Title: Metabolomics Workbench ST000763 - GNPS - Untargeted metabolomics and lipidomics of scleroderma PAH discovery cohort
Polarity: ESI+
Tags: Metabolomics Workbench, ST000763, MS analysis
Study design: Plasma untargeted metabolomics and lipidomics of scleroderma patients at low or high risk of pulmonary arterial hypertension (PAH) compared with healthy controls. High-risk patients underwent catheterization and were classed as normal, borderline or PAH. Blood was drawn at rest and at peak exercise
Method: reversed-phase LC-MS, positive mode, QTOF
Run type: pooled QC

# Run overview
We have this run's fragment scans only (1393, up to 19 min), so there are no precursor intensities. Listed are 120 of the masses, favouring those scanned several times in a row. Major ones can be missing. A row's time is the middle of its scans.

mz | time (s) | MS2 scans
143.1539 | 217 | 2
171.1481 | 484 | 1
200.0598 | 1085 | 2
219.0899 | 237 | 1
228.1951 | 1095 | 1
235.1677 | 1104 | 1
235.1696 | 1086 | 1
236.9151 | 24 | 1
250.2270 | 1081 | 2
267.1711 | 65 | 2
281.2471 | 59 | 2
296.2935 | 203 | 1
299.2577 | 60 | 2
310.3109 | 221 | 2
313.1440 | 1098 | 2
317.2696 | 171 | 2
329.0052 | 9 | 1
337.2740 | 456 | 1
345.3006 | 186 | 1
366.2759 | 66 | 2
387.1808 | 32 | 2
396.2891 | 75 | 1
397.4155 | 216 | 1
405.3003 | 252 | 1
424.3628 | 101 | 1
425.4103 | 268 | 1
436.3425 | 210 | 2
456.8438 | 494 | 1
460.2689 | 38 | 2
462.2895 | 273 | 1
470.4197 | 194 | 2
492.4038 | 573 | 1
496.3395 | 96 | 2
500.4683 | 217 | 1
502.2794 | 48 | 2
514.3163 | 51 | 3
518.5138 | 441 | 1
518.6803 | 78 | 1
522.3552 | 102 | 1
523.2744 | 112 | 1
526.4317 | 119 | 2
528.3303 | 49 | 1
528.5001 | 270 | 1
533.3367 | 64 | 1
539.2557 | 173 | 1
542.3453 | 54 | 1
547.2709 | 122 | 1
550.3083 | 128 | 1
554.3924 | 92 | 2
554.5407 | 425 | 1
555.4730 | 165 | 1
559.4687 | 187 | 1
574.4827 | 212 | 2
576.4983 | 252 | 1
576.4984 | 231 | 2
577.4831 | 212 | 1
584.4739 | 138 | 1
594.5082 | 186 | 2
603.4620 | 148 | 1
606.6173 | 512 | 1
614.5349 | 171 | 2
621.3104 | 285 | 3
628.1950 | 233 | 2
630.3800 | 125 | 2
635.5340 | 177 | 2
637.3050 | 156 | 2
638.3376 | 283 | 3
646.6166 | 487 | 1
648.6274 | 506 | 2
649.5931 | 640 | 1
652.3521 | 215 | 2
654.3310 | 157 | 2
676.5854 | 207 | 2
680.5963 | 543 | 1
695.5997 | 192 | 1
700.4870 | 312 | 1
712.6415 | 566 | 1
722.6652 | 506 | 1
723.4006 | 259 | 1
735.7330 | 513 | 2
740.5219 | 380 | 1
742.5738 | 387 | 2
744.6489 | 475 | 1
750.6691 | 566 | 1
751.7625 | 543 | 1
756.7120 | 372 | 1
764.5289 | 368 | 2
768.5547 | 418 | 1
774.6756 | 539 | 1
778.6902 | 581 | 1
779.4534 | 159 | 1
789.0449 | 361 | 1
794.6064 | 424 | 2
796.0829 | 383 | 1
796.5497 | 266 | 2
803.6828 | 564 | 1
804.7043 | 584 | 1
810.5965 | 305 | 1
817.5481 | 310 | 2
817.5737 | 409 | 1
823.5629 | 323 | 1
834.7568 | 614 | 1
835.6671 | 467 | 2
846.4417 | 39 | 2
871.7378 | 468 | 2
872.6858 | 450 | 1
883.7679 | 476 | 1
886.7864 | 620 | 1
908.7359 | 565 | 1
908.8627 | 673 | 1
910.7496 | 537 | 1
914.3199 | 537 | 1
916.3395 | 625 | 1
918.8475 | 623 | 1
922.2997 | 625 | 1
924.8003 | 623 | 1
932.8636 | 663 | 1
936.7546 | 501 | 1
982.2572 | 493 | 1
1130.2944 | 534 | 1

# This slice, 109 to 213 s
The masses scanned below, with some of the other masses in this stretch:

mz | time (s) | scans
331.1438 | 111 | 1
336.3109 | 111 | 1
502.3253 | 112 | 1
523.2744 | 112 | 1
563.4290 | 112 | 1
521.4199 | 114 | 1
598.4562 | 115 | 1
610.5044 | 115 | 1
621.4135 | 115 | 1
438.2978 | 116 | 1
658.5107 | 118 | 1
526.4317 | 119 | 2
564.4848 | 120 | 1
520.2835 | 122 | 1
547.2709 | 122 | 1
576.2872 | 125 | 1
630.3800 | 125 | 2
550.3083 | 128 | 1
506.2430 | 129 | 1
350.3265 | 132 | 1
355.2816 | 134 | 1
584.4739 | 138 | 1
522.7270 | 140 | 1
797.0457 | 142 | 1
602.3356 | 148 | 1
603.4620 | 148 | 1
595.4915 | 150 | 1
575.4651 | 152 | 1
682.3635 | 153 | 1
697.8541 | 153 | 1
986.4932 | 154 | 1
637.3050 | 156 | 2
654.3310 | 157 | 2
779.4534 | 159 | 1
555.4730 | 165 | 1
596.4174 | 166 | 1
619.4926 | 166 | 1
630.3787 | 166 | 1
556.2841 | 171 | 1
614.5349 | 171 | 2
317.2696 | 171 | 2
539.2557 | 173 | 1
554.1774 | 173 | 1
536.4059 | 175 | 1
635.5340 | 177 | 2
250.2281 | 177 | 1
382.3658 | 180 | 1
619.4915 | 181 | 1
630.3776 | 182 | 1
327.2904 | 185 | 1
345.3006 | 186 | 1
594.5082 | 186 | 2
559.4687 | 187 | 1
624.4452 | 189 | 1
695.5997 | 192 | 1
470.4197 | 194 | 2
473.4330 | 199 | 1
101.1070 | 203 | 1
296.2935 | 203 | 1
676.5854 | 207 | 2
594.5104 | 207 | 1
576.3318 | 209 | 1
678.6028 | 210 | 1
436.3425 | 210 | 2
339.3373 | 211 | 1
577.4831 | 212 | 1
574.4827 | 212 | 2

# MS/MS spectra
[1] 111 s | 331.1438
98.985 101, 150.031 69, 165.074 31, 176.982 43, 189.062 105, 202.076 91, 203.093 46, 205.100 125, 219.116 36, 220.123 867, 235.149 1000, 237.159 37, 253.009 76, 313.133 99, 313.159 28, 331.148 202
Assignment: Formula candidates: C13H23N4O4S+, score 0.09.

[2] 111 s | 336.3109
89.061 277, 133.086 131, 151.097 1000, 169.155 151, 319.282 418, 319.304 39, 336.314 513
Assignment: Likely Triethylene Glycol Monododecyl Ether, CCCCCCCCCCCCOCCOCCOCCO or a close isomer (C18H38O4, [M+NH4]+).
Peak formulas, by exact mass:
  151.097 C6H15O4+
  336.314 C18H42NO4+ precursor

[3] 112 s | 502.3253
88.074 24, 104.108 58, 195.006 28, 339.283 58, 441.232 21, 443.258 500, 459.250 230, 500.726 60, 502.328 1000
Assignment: Ion formula probably C24H50NNaO6P+. A better scan would help confirm this.

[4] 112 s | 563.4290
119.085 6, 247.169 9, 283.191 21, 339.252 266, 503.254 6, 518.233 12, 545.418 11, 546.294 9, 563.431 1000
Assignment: Ion formula probably C32H60NaO6+.
Peak formulas, by exact mass:
  283.191 C16H27O4+
  339.252 C18H36NaO4+
  545.418 C32H58NaO5+ (loss of H2O)
  563.431 C32H60NaO6+ precursor

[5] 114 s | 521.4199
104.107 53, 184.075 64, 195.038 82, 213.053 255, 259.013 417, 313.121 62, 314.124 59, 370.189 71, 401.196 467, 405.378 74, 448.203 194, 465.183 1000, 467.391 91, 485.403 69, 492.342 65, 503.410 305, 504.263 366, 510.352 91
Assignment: Ion formula probably C32H57O5+. Some main peaks are unassigned, so the spectrum may be mixed.

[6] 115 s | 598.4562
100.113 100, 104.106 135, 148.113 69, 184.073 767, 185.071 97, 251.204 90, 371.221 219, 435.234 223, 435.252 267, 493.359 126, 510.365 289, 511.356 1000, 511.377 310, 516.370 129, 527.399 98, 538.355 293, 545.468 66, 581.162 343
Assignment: Low-mass fragments fit 148.113 C10H14N+, 100.113 C6H14N+.

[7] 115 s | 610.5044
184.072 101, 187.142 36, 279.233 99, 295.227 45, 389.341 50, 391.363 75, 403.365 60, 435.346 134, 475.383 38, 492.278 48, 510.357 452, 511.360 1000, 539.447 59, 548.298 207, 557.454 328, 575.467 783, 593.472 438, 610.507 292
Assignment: Ion formula probably C36H68NO6+. Another ion of the same compound would help confirm this.

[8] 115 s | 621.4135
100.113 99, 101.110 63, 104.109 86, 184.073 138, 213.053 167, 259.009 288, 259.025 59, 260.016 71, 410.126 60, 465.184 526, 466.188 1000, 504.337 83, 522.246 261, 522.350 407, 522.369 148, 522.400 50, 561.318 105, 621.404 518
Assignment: Ion formula probably C32H62O9P+. Another ion of the same compound would help confirm this.

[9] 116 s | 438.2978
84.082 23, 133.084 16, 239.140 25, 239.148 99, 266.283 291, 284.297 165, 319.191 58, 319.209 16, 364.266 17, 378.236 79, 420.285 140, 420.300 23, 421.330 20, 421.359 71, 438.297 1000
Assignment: Composition C21H45NO6P+; not identified further. A better scan would help confirm this.

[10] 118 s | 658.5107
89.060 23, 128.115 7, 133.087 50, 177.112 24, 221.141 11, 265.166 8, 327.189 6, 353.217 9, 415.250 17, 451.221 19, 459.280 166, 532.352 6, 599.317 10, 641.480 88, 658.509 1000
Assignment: Ion formula probably C33H72NO11+.
Ranked candidates for C33H68O11 [M+NH4]+:
  CCCCCCCCCCCC(C)OCCOCCOCCOCCOCCOCCOCCOCCOCCOCCO (0.28)
  C13-Alcohol-10-ethoxylate, CCCCCCCCCCCCCOCCOCCOCCOCCOCCOCCOCCOCCOCCOCCO (0.10)
  other (0.62)
Peak formulas, by exact mass:
  89.060 C4H9O2+
  133.087 C6H13O3+
  177.112 C8H17O4+
  265.166 C12H25O6+
  353.217 C16H33O8+
  459.280 C20H43O11+
  658.509 C33H72NO11+ precursor

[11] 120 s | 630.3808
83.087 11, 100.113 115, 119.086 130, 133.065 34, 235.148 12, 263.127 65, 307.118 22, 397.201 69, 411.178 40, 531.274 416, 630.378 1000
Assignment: Low-mass fragments fit 119.086 C9H11+, 100.113 C6H14N+.

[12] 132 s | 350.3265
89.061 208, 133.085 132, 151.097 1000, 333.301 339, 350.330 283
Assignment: [M+NH4]+ of C19H40O4; a weak lead is 2-[2-(2-tridecoxyethoxy)ethoxy]ethanol, CCCCCCCCCCCCCOCCOCCOCCO or something close to it.
Peak formulas, by exact mass:
  151.097 C6H15O4+
  333.301 C19H41O4+ (loss of NH3)
  350.330 C19H44NO4+ precursor

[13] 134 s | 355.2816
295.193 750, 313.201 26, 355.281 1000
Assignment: Elutes with scan 12, and together they fit one molecule, C19H40O4, as [M+NH4]+ there and [M+Na]+ here. So this ion is probably C19H40NaO4+.

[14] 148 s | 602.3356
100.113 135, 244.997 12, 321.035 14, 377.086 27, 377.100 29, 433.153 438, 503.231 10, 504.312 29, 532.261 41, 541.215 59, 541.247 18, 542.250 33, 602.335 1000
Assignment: Low-mass fragments fit 100.113 C6H14N+. Formula candidates: C30H52NO9S+, score 0.40.

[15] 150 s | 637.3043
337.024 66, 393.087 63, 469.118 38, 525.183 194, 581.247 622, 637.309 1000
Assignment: Ion formula probably C33H51O8P2+. Another ion of the same compound would help confirm this.
Peak formulas, by exact mass:
  337.024 C11H15O8P2+
  393.087 C15H23O8P2+
  469.118 C21H27O8P2+
  525.183 C25H35O8P2+
  581.247 C29H43O8P2+ (loss of C4H8)
  637.309 C33H51O8P2+ precursor

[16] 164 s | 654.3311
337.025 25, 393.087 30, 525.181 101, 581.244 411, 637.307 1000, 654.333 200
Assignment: [M+NH4]+ of C33H50O8P2; best candidate, uncertain: CC(C)(C)c1ccc(OP2(=O)OCC3(CO2)COP(=O)(Oc2ccc(C(C)(C)C)cc2C(C)(C)C)OC3)c(C(C)(C)C)c1.
Ranked candidates for C33H50O8P2 [M+NH4]+:
  CC(C)(C)c1ccc(OP2(=O)OCC3(CO2)COP(=O)(Oc2ccc(C(C)(C)C)cc2C(C)(C)C)OC3)c(C(C)(C)C)c1 (0.63)
  other (0.37)
Peak formulas, by exact mass:
  525.181 C25H35O8P2+
  581.244 C29H43O8P2+ (loss of C4H11N)
  637.307 C33H51O8P2+ (loss of NH3)
  654.333 C33H54NO8P2+ precursor

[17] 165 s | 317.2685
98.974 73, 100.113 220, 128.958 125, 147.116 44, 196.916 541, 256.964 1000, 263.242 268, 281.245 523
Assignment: Composition C18H37O4+; not identified further. A better scan would help confirm this. Some main peaks are unassigned, so the spectrum may be mixed.

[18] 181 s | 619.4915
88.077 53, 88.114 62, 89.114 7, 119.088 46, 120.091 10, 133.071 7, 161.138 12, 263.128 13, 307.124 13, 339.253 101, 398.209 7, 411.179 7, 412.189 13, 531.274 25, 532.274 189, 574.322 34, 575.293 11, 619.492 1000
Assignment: Ion formula probably C36H68NaO6+. A better scan would help confirm this.

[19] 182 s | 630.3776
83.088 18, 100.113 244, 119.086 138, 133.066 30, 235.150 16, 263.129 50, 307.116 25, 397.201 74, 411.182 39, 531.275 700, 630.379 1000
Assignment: Low-mass fragments fit 119.086 C9H11+, 100.113 C6H14N+. Formula candidates: C32H57NO9P+, score 0.45.

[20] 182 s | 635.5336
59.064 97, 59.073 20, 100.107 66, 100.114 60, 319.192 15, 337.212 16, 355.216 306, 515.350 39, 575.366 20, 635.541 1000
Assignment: Ion formula probably C38H71N2O5+. Another ion of the same compound would help confirm this.

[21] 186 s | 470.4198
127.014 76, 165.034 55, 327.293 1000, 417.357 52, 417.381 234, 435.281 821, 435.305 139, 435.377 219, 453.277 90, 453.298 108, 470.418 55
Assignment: Composition C28H56NO4+; not identified further. A better scan would help confirm this. Some main peaks are unassigned, so the spectrum may be mixed.

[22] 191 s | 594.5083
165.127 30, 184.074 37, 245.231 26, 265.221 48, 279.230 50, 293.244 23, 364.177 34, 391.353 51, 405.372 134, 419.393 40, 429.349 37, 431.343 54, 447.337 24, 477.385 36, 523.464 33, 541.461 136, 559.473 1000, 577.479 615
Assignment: Ion formula probably C36H68NO5+. Another ion of the same compound would help confirm this.
Peak formulas, by exact mass:
  541.461 C36H61O3+ (loss of 2 H2O + NH3)
  559.473 C36H63O4+ (loss of H2O + NH3)

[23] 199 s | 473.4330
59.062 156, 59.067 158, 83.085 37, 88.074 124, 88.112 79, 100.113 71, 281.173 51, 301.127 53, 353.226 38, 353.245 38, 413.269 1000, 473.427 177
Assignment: Low-mass fragments fit 100.113 C6H14N+, 88.112 C5H14N+.

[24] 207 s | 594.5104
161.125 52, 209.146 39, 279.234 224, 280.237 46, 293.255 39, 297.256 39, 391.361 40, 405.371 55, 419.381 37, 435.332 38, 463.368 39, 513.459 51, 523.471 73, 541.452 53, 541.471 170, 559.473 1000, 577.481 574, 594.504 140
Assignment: Ion formula probably C36H68NO5+. Another ion of the same compound would help confirm this.
Peak formulas, by exact mass:
  279.234 C18H31O2+
  559.473 C36H63O4+ (loss of H2O + NH3)

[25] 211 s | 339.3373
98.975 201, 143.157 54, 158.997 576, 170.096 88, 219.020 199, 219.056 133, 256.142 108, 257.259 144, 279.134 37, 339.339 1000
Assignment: Composition C21H43N2O+; not identified further.

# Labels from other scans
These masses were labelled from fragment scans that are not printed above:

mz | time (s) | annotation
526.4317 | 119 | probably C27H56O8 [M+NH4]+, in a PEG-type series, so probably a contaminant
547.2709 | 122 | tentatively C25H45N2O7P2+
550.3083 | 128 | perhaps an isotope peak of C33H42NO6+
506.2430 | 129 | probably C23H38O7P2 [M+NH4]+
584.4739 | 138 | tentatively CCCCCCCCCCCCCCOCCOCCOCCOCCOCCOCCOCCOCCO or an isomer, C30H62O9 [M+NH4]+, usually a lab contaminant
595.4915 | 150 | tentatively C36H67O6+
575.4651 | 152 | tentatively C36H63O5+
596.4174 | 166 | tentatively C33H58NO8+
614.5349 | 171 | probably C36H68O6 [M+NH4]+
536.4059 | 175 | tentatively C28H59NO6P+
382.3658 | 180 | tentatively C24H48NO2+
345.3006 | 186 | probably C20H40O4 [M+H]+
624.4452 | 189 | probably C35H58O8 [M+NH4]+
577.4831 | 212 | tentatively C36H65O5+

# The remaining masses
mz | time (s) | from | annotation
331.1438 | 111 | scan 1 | unknown
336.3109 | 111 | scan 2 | likely Triethylene Glycol Monododecyl Ether or an isomer, C18H38O4 [M+NH4]+, usually a lab contaminant
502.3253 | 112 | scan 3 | tentatively C24H50NNaO6P+
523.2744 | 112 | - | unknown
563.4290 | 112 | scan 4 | tentatively C32H60NaO6+
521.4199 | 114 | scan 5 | tentatively C32H57O5+ (the spectrum may be mixed)
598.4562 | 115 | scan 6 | unknown
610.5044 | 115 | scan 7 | tentatively C36H68NO6+
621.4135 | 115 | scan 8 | tentatively C32H62O9P+
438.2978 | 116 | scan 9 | probably C21H45NO6P+
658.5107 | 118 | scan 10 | tentatively C33H72NO11+
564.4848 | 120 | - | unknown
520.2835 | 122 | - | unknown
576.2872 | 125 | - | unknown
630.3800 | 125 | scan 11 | unknown
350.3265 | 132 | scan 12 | tentatively 2-[2-(2-tridecoxyethoxy)ethoxy]ethanol or an isomer, C19H40O4 [M+NH4]+, usually a lab contaminant
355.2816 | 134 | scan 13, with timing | probably [M+Na]+ of the molecule that gives 350.3265 (tentatively 2-[2-(2-tridecoxyethoxy)ethoxy]ethanol or an isomer), usually a lab contaminant
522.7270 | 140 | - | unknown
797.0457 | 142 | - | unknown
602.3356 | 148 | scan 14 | unknown
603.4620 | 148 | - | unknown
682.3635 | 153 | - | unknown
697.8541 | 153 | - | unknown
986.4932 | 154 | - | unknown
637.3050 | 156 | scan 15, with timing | probably [M+H]+ of the molecule that gives 654.3310 (C33H50O8P2), usually a lab contaminant
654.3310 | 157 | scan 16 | tentatively CC(C)(C)c1ccc(OP2(=O)OCC3(CO2)COP(=O)(Oc2ccc(C(C)(C)C)cc2C(C)(C)C)OC3)c(C(C)(C)C)c1, C33H50O8P2 [M+NH4]+, usually a lab contaminant
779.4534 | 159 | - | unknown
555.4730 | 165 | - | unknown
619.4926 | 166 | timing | probably [M+Na]+ of the molecule that gives 614.5349 (C36H68O6)
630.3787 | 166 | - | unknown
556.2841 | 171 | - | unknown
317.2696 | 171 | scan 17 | probably C18H37O4+ (the spectrum may be mixed)
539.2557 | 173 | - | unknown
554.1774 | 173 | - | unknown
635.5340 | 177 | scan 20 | tentatively C38H71N2O5+
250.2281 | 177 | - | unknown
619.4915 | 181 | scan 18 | tentatively C36H68NaO6+
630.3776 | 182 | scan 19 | unknown
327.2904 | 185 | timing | probably [M+H-H2O]+ of the molecule that gives 345.3006 (C20H40O4)
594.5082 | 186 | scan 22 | tentatively C36H68NO5+
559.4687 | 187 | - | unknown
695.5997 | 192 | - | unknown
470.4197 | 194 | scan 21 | probably C28H56NO4+ (the spectrum may be mixed)
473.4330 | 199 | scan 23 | unknown
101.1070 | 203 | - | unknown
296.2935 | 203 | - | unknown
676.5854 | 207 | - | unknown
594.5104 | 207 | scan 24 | tentatively C36H68NO5+
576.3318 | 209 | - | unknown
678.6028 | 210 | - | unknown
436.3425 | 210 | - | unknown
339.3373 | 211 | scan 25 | probably C21H43N2O+
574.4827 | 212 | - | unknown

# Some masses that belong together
- At 132 s, 2 masses probably come from one molecule, tentatively 2-[2-(2-tridecoxyethoxy)ethoxy]ethanol or an isomer (C19H40O4), usually a lab contaminant: 350.3265 [M+NH4]+ and 355.2816 [M+Na]+.
- At 157 s, 2 masses probably come from one molecule, tentatively CC(C)(C)c1ccc(OP2(=O)OCC3(CO2)COP(=O)(Oc2ccc(C(C)(C)C)cc2C(C)(C)C)OC3)c(C(C)(C)C)c1 (C33H50O8P2), usually a lab contaminant: 654.3310 [M+NH4]+ and 637.3050 [M+H]+.
- At 171 s, 2 masses probably come from one molecule, C36H68O6: 614.5349 [M+NH4]+ and 619.4926 [M+Na]+.
- At 186 s, 2 masses probably come from one molecule, C20H40O4: 345.3006 [M+H]+ and 327.2904 [M+H-H2O]+.